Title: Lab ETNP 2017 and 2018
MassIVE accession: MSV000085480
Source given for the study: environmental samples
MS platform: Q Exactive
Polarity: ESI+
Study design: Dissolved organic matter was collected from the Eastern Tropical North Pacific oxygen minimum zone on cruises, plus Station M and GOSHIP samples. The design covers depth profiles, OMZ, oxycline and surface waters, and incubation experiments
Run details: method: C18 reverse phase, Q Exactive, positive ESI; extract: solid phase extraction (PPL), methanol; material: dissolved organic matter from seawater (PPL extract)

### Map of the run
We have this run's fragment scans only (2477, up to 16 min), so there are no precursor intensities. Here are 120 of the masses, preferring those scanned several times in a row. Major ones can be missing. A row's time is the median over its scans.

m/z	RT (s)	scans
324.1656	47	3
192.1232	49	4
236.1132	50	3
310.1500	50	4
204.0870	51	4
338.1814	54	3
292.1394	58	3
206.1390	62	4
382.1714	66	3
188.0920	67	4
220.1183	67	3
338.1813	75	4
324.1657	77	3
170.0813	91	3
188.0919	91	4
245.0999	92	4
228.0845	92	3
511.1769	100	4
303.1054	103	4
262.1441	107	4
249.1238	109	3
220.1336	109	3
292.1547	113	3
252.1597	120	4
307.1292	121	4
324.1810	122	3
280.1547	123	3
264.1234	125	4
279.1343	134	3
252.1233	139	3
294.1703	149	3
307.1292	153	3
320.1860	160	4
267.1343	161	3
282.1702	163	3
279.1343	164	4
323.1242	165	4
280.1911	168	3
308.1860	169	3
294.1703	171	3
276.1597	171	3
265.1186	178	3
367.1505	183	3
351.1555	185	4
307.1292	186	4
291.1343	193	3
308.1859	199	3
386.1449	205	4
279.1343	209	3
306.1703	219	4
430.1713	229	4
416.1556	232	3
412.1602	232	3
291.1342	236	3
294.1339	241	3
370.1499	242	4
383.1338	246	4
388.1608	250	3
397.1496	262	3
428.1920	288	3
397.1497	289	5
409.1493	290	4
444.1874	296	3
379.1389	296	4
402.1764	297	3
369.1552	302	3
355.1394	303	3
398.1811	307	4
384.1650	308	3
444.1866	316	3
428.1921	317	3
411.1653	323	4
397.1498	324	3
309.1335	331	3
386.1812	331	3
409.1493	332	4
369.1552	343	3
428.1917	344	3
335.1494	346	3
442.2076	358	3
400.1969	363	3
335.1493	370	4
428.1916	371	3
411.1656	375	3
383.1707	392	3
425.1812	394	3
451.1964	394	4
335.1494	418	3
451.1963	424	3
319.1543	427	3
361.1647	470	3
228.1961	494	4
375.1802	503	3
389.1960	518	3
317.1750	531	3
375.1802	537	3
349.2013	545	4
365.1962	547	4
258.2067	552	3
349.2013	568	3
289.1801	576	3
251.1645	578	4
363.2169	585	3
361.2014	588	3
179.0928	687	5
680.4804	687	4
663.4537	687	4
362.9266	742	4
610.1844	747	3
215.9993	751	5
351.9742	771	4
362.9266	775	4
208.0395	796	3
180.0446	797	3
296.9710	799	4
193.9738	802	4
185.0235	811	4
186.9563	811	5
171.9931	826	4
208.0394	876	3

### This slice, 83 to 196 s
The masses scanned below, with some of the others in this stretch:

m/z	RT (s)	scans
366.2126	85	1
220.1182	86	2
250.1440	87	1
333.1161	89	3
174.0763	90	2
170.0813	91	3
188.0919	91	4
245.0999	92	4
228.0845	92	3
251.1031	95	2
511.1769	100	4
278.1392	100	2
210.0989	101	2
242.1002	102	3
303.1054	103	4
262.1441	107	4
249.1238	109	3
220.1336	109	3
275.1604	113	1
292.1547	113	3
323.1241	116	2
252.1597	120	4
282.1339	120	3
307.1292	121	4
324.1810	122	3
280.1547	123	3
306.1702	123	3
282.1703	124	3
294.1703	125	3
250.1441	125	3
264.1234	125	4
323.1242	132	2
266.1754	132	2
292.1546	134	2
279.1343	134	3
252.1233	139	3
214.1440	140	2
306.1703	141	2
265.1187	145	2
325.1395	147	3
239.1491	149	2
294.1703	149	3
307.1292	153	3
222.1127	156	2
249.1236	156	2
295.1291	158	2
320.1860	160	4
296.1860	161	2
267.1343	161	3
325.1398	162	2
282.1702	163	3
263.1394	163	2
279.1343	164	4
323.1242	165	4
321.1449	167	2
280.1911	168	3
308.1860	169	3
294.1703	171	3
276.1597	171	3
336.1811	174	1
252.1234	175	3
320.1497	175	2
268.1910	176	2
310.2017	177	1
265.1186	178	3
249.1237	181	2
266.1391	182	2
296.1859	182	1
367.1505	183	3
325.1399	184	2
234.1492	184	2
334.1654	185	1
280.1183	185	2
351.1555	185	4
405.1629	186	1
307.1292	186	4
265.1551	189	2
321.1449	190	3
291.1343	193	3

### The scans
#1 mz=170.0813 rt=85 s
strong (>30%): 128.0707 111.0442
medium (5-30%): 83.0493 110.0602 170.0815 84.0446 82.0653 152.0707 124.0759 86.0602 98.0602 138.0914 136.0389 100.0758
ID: The ion is C8H12NO3+. May be an in-source fragment. Confidence 1.00.
Peak formulas, by exact mass:
  82.0653 = C5H8N+
  83.0493 = C5H7O+
  84.0446 = C4H6NO+
  86.0602 = C4H8NO+
  98.0602 = C5H8NO+
  100.0758 = C5H10NO+
  110.0602 = C6H8NO+
  111.0442 = C6H7O2+
  124.0759 = C7H10NO+
  128.0707 = C6H10NO2+
  136.0389 = C7H6NO2+
  152.0707 = C8H10NO2+
  170.0815 = precursor

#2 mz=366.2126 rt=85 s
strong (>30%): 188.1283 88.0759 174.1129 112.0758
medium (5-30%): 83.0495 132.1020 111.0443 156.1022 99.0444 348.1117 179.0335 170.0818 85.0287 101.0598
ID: The ion is C16H32NO8+. Confidence 0.91.
Peak formulas, by exact mass:
  83.0495 = C5H7O+
  85.0287 = C4H5O2+
  88.0759 = C4H10NO+
  99.0444 = C5H7O2+
  101.0598 = C5H9O2+
  111.0443 = C6H7O2+
  112.0758 = C6H10NO+
  132.1020 = C6H14NO2+
  156.1022 = C8H14NO2+
  170.0818 = C8H12NO3+
  174.1129 = C8H16NO3+
  179.0335 = C9H7O4+
  188.1283 = C9H18NO3+

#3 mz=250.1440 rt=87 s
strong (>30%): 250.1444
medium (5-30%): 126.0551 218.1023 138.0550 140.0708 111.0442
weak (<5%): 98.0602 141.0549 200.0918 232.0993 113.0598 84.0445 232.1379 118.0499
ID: The ion is C14H20NO3+. Confidence 1.00.
Peak formulas, by exact mass:
  84.0445 = C4H6NO+
  98.0602 = C5H8NO+
  111.0442 = C6H7O2+
  113.0598 = C6H9O2+
  118.0499 = C4H8NO3+
  126.0551 = C6H8NO2+
  138.0550 = C7H8NO2+
  140.0708 = C7H10NO2+
  141.0549 = C7H9O3+
  250.1444 = precursor

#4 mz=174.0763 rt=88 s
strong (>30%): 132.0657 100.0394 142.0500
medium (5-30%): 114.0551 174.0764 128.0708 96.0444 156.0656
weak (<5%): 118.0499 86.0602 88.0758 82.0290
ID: Ion C7H12NO4+, likely [M+H]+ of C7H11NO4; structure open. Confidence 0.90.
Peak formulas, by exact mass:
  96.0444 = C5H6NO+
  100.0394 = C4H6NO2+
  114.0551 = C5H8NO2+
  128.0708 = C6H10NO2+
  132.0657 = C5H10NO3+
  142.0500 = C6H8NO3+
  156.0656 = C7H10NO3+
  174.0764 = precursor

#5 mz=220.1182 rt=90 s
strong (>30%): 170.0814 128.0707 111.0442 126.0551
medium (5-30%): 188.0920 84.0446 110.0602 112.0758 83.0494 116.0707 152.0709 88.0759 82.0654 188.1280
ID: The ion is C9H18NO5+. Confidence 1.00. Class: Organooxygen compounds.
Peak formulas, by exact mass:
  82.0654 = C5H8N+
  83.0494 = C5H7O+
  84.0446 = C4H6NO+
  88.0759 = C4H10NO+
  110.0602 = C6H8NO+
  111.0442 = C6H7O2+
  112.0758 = C6H10NO+
  116.0707 = C5H10NO2+
  126.0551 = C6H8NO2+
  128.0707 = C6H10NO2+
  152.0709 = C8H10NO2+
  170.0814 = C8H12NO3+
  188.0920 = C8H14NO4+

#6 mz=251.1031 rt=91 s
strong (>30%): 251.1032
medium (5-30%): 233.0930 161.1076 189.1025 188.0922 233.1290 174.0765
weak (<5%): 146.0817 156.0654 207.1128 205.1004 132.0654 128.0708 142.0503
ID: The ion is C12H15N2O4+. Confidence 0.99.
Peak formulas, by exact mass:
  128.0708 = C6H10NO2+
  132.0654 = C5H10NO3+
  142.0503 = C6H8NO3+
  146.0817 = C6H12NO3+
  156.0654 = C7H10NO3+
  161.1076 = C10H13N2+
  174.0765 = C7H12NO4+
  189.1025 = C11H13N2O+
  207.1128 = C11H15N2O2+
  233.0930 = C12H13N2O3+
  251.1032 = precursor

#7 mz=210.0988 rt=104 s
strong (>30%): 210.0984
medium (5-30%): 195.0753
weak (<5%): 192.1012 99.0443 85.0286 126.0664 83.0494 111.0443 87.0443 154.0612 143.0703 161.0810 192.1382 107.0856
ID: Ion C8H12N5O2+, likely [M+H]+ of C8H11N5O2; structure open. Confidence 0.94.
Peak formulas, by exact mass:
  83.0494 = C5H7O+
  85.0286 = C4H5O2+
  87.0443 = C4H7O2+
  99.0443 = C5H7O2+
  126.0664 = C5H8N3O+
  154.0612 = C6H8N3O2+
  195.0753 = C7H9N5O2+•
  210.0984 = precursor

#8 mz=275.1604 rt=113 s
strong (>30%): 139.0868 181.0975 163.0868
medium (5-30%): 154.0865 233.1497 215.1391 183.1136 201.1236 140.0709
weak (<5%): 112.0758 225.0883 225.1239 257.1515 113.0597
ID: The ion is C12H23N2O5+. Confidence 0.95.
Peak formulas, by exact mass:
  112.0758 = C6H10NO+
  139.0868 = C7H11N2O+
  140.0709 = C7H10NO2+
  154.0865 = C8H12NO2+
  163.0868 = C9H11N2O+
  181.0975 = C9H13N2O2+
  183.1136 = C9H15N2O2+
  201.1236 = C9H17N2O3+
  215.1391 = C10H19N2O3+
  225.1239 = C11H17N2O3+
  233.1497 = C10H21N2O4+

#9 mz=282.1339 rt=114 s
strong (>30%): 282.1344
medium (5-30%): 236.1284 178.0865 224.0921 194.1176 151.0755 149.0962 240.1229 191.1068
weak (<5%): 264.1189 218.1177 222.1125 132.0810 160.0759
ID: Ion C14H20NO5+, likely [M+H]+ of C14H19NO5; structure open. Confidence 0.95.
Possible structures for C14H19NO5 [M+H]+ (probability):
  CC(=O)C=CC=C(C)C1CNC(C(=O)O)C1CC(=O)O (in silico), p=0.22
  not listed, p=0.78
Peak formulas, by exact mass:
  132.0810 = C9H10N+
  149.0962 = C10H13O+
  151.0755 = C9H11O2+
  160.0759 = C10H10NO+
  178.0865 = C10H12NO2+
  191.1068 = C12H15O2+
  194.1176 = C11H16NO2+
  218.1177 = C13H16NO2+
  222.1125 = C12H16NO3+
  224.0921 = C11H14NO4+
  236.1284 = C13H18NO3+
  240.1229 = C12H18NO4+
  282.1344 = precursor

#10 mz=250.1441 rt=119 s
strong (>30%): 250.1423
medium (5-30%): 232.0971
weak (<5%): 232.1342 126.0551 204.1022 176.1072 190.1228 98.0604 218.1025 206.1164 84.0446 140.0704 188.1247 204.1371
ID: Neutral losses: H2O to 232.1342, C2H6O to 204.1022, C2H4O2 to 190.1228. Fragments with one fitting formula: 140.0704 C7H10NO2+, 126.0551 C6H8NO2+, 98.0604 C5H8NO+, 84.0446 C4H6NO+. Often a marker: 84.0446 (glutamate or glutamine fragment); isomers are possible. No formula scored well. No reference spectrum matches.

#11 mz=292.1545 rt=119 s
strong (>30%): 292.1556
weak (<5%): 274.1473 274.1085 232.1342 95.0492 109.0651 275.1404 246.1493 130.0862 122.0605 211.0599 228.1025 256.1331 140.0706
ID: The ion is C16H22NO4+. Confidence 0.90.
Peak formulas, by exact mass:
  95.0492 = C6H7O+
  109.0651 = C7H9O+
  122.0605 = C7H8NO+
  130.0862 = C6H12NO2+
  140.0706 = C7H10NO2+
  228.1025 = C14H14NO2+
  232.1342 = C14H18NO2+
  246.1493 = C15H20NO2+
  256.1331 = C16H18NO2+
  292.1556 = precursor

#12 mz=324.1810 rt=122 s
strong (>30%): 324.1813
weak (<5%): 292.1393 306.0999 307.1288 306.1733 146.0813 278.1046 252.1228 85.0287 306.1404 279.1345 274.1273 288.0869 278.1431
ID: Ion formula probably C17H26NO5+. A better scan would help confirm this.

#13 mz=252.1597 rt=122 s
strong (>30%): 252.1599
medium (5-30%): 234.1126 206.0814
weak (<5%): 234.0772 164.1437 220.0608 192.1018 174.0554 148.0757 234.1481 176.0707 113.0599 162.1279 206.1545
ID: Ion formula probably C14H22NO3+.

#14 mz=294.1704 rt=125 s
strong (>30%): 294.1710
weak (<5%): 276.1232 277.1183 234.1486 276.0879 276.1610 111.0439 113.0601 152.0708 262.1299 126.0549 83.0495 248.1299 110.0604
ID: Ion formula probably C16H24NO4+. Confidence 0.68.
Peak formulas, by exact mass:
  83.0495 = C5H7O+
  110.0604 = C6H8NO+
  111.0439 = C6H7O2+
  113.0601 = C6H9O2+
  126.0549 = C6H8NO2+
  152.0708 = C8H10NO2+
  234.1486 = C14H20NO2+
  294.1710 = precursor

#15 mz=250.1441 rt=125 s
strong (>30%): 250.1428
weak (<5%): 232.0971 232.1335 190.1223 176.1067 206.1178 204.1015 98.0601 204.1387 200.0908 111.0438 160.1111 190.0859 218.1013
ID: The ion is C14H20NO3+. Confidence 0.95.
Peak formulas, by exact mass:
  98.0601 = C5H8NO+
  111.0438 = C6H7O2+
  176.1067 = C11H14NO+
  190.0859 = C11H12NO2+
  190.1223 = C12H16NO+
  204.1015 = C12H14NO2+
  204.1387 = C13H18NO+
  206.1178 = C12H16NO2+
  232.1335 = C14H18NO2+
  250.1428 = precursor

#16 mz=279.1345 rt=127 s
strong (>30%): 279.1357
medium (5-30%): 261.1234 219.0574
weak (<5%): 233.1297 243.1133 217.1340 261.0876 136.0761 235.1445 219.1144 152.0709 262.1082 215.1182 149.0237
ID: The ion is C14H19N2O4+. A better scan would help confirm this. Confidence 0.91.
Peak formulas, by exact mass:
  136.0761 = C8H10NO+
  149.0237 = C8H5O3+
  152.0709 = C8H10NO2+
  215.1182 = C13H15N2O+
  217.1340 = C13H17N2O+
  233.1297 = C13H17N2O2+
  235.1445 = C13H19N2O2+
  243.1133 = C14H15N2O2+
  261.1234 = C14H17N2O3+
  262.1082 = C14H16NO4+
  279.1357 = precursor

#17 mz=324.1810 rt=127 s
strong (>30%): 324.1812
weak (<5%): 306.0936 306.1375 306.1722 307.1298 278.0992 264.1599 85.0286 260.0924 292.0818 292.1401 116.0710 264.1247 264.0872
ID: Ion formula probably C17H26NO5+. A better scan would help confirm this.

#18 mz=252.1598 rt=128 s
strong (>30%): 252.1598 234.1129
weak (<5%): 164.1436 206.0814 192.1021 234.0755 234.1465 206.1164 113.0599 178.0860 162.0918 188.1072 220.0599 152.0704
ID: Ion formula probably C14H22NO3+.

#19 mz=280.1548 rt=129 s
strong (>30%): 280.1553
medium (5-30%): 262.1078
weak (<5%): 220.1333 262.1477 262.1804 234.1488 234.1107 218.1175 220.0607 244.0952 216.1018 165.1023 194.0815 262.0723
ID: Ion formula probably C15H22NO4+.

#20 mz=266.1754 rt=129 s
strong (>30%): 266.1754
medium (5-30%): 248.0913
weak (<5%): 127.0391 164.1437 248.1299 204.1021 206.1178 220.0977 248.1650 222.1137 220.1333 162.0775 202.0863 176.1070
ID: The ion is C15H24NO3+. Confidence 0.97.
Peak formulas, by exact mass:
  127.0391 = C6H7O3+
  164.1437 = C11H18N+
  176.1070 = C11H14NO+
  204.1021 = C12H14NO2+
  206.1178 = C12H16NO2+
  220.1333 = C13H18NO2+
  222.1137 = C12H16NO3+
  248.1650 = C15H22NO2+
  266.1754 = precursor

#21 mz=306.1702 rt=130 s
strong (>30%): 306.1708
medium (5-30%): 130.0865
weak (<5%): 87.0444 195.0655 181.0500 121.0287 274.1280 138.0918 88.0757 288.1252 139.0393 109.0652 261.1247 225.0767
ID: Ion C17H24NO4+, likely [M+H]+ of C17H23NO4; structure open. A better scan would help confirm this. Confidence 0.81.
Possible structures for C17H23NO4 [M+H]+ (probability):
  COC1CC=C2CCN3CCCC4(O)COC(=O)C=C4C23C1, p=0.12
  not listed, p=0.88
Peak formulas, by exact mass:
  87.0444 = C4H7O2+
  88.0757 = C4H10NO+
  109.0652 = C7H9O+
  121.0287 = C7H5O2+
  130.0865 = C6H12NO2+
  138.0918 = C8H12NO+
  139.0393 = C7H7O3+
  181.0500 = C9H9O4+
  195.0655 = C10H11O4+
  306.1708 = precursor

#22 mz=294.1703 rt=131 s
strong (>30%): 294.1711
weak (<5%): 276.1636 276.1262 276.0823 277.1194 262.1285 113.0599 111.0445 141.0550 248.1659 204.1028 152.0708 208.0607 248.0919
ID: Ion formula probably C16H24NO4+. Confidence 0.72.
Peak formulas, by exact mass:
  111.0445 = C6H7O2+
  113.0599 = C6H9O2+
  141.0550 = C7H9O3+
  152.0708 = C8H10NO2+
  204.1028 = C12H14NO2+
  208.0607 = C10H10NO4+
  294.1711 = precursor

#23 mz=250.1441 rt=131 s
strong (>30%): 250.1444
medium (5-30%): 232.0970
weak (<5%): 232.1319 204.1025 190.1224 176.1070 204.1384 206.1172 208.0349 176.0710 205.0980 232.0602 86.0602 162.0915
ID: The ion is C14H20NO3+.

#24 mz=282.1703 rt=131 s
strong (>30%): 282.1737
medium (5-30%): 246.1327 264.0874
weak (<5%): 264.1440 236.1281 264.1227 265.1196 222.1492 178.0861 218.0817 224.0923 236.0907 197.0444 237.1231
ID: Neutral losses: C2H6O to 236.1281, C2H4O2 to 222.1492. No formula scored well. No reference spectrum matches.

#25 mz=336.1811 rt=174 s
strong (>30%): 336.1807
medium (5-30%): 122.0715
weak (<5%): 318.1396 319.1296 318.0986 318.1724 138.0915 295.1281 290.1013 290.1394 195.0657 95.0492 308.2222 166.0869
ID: Ion formula probably C18H26NO5+. A better scan would help confirm this.

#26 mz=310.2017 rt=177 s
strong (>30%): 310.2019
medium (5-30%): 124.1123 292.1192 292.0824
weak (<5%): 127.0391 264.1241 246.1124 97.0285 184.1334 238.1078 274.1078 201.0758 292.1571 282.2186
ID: Ion formula probably C17H28NO4+. A better scan would help confirm this.

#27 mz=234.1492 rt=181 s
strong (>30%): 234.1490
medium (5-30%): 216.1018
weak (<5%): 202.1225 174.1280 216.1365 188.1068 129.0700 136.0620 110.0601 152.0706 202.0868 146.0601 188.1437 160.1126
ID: The ion is C14H20NO2+. Confidence 0.98.
Peak formulas, by exact mass:
  110.0601 = C6H8NO+
  129.0700 = C10H9+
  146.0601 = C9H8NO+
  152.0706 = C8H10NO2+
  160.1126 = C11H14N+
  174.1280 = C12H16N+
  188.1068 = C12H14NO+
  188.1437 = C13H18N+
  202.1225 = C13H16NO+
  234.1490 = precursor

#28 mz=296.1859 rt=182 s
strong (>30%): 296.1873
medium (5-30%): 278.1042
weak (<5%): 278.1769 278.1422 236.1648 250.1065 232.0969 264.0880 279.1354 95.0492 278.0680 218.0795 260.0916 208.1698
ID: Ion formula probably C16H26NO4+.

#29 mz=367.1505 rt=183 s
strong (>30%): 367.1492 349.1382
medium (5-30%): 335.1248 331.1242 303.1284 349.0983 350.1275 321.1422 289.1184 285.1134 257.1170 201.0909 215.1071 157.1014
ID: The ion is C17H23N2O7+. A better scan would help confirm this.

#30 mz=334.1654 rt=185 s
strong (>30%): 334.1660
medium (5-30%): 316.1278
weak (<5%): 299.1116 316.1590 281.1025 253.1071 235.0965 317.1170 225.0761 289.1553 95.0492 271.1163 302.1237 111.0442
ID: Ion formula probably C18H24NO5+. A better scan would help confirm this. Confidence 0.78.
Peak formulas, by exact mass:
  95.0492 = C6H7O+
  111.0442 = C6H7O2+
  225.0761 = C11H13O5+
  235.0965 = C13H15O4+
  253.1071 = C13H17O5+
  334.1660 = precursor

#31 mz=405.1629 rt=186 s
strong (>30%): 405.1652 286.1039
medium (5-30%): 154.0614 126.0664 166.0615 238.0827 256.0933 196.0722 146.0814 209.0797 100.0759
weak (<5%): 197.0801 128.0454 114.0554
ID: Fragments with one fitting formula: 154.0614 C6H8N3O2+, 146.0814 C6H12NO3+, 126.0664 C5H8N3O+, 100.0759 C5H10NO+. No formula scored well. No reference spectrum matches.

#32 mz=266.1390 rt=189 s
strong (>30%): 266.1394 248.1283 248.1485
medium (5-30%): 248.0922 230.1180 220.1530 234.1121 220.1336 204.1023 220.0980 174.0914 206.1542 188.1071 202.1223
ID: Reads as calcium adduct ion (CaC11H25NO2Na+). Confidence 0.53.

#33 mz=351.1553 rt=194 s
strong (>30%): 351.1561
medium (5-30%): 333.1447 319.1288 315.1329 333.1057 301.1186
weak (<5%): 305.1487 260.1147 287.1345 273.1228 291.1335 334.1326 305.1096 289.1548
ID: Ion formula probably C17H23N2O6+. Confidence 0.85.
Peak formulas, by exact mass:
  289.1548 = C16H21N2O3+
  291.1335 = C15H19N2O4+
  301.1186 = C16H17N2O4+
  319.1288 = C16H19N2O5+
  333.1447 = C17H21N2O5+
  351.1561 = precursor

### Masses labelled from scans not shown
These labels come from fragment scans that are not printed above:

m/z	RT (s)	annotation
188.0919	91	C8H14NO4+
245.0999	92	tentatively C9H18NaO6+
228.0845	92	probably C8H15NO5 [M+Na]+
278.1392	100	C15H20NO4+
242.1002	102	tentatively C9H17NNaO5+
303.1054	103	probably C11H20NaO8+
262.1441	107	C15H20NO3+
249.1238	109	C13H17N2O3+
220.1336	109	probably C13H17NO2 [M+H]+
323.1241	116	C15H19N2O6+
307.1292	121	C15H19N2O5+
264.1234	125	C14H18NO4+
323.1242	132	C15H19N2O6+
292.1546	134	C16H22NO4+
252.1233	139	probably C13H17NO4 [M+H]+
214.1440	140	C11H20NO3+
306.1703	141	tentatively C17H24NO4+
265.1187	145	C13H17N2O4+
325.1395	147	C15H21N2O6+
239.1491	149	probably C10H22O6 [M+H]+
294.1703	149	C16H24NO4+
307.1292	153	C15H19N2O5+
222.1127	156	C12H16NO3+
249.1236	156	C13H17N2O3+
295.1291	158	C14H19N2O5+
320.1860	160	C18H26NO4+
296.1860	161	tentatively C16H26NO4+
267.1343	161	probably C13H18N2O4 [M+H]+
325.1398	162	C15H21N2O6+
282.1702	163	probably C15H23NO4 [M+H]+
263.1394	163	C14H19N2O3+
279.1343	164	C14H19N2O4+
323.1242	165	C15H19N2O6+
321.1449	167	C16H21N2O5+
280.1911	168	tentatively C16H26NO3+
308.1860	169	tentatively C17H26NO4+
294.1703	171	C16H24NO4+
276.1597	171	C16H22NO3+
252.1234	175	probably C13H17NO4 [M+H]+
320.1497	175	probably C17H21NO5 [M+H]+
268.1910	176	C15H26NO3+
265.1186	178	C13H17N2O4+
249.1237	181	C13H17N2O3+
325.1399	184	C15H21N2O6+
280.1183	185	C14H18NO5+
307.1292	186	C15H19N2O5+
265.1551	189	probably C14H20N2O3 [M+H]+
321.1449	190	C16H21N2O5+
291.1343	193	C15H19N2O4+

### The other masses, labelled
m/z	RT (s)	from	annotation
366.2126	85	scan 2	C16H32NO8+
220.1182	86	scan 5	C9H18NO5+
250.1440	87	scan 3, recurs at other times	C14H20NO3+ (perhaps background, or a peak's tail)
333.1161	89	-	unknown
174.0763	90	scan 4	probably C7H11NO4 [M+H]+
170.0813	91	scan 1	C8H12NO3+
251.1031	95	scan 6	C12H15N2O4+
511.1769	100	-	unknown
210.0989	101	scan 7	probably C8H11N5O2 [M+H]+
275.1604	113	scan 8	C12H23N2O5+
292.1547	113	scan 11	C16H22NO4+
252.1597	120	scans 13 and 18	tentatively C14H22NO3+
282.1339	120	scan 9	probably C14H19NO5 [M+H]+
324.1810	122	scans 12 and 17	tentatively C17H26NO5+
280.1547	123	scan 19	tentatively C15H22NO4+
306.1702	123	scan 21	probably C17H23NO4 [M+H]+
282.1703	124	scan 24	unknown
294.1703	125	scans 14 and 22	tentatively C16H24NO4+
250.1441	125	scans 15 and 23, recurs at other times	C14H20NO3+ (perhaps background, or a peak's tail)
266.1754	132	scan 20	C15H24NO3+
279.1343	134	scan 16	probably C14H19N2O4+
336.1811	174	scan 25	tentatively C18H26NO5+
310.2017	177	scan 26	tentatively C17H28NO4+
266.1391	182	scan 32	probably a calcium adduct ion
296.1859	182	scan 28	tentatively C16H26NO4+
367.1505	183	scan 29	probably C17H23N2O7+
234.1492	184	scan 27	C14H20NO2+
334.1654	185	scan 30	tentatively C18H24NO5+
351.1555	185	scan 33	tentatively C17H23N2O6+
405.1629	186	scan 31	unknown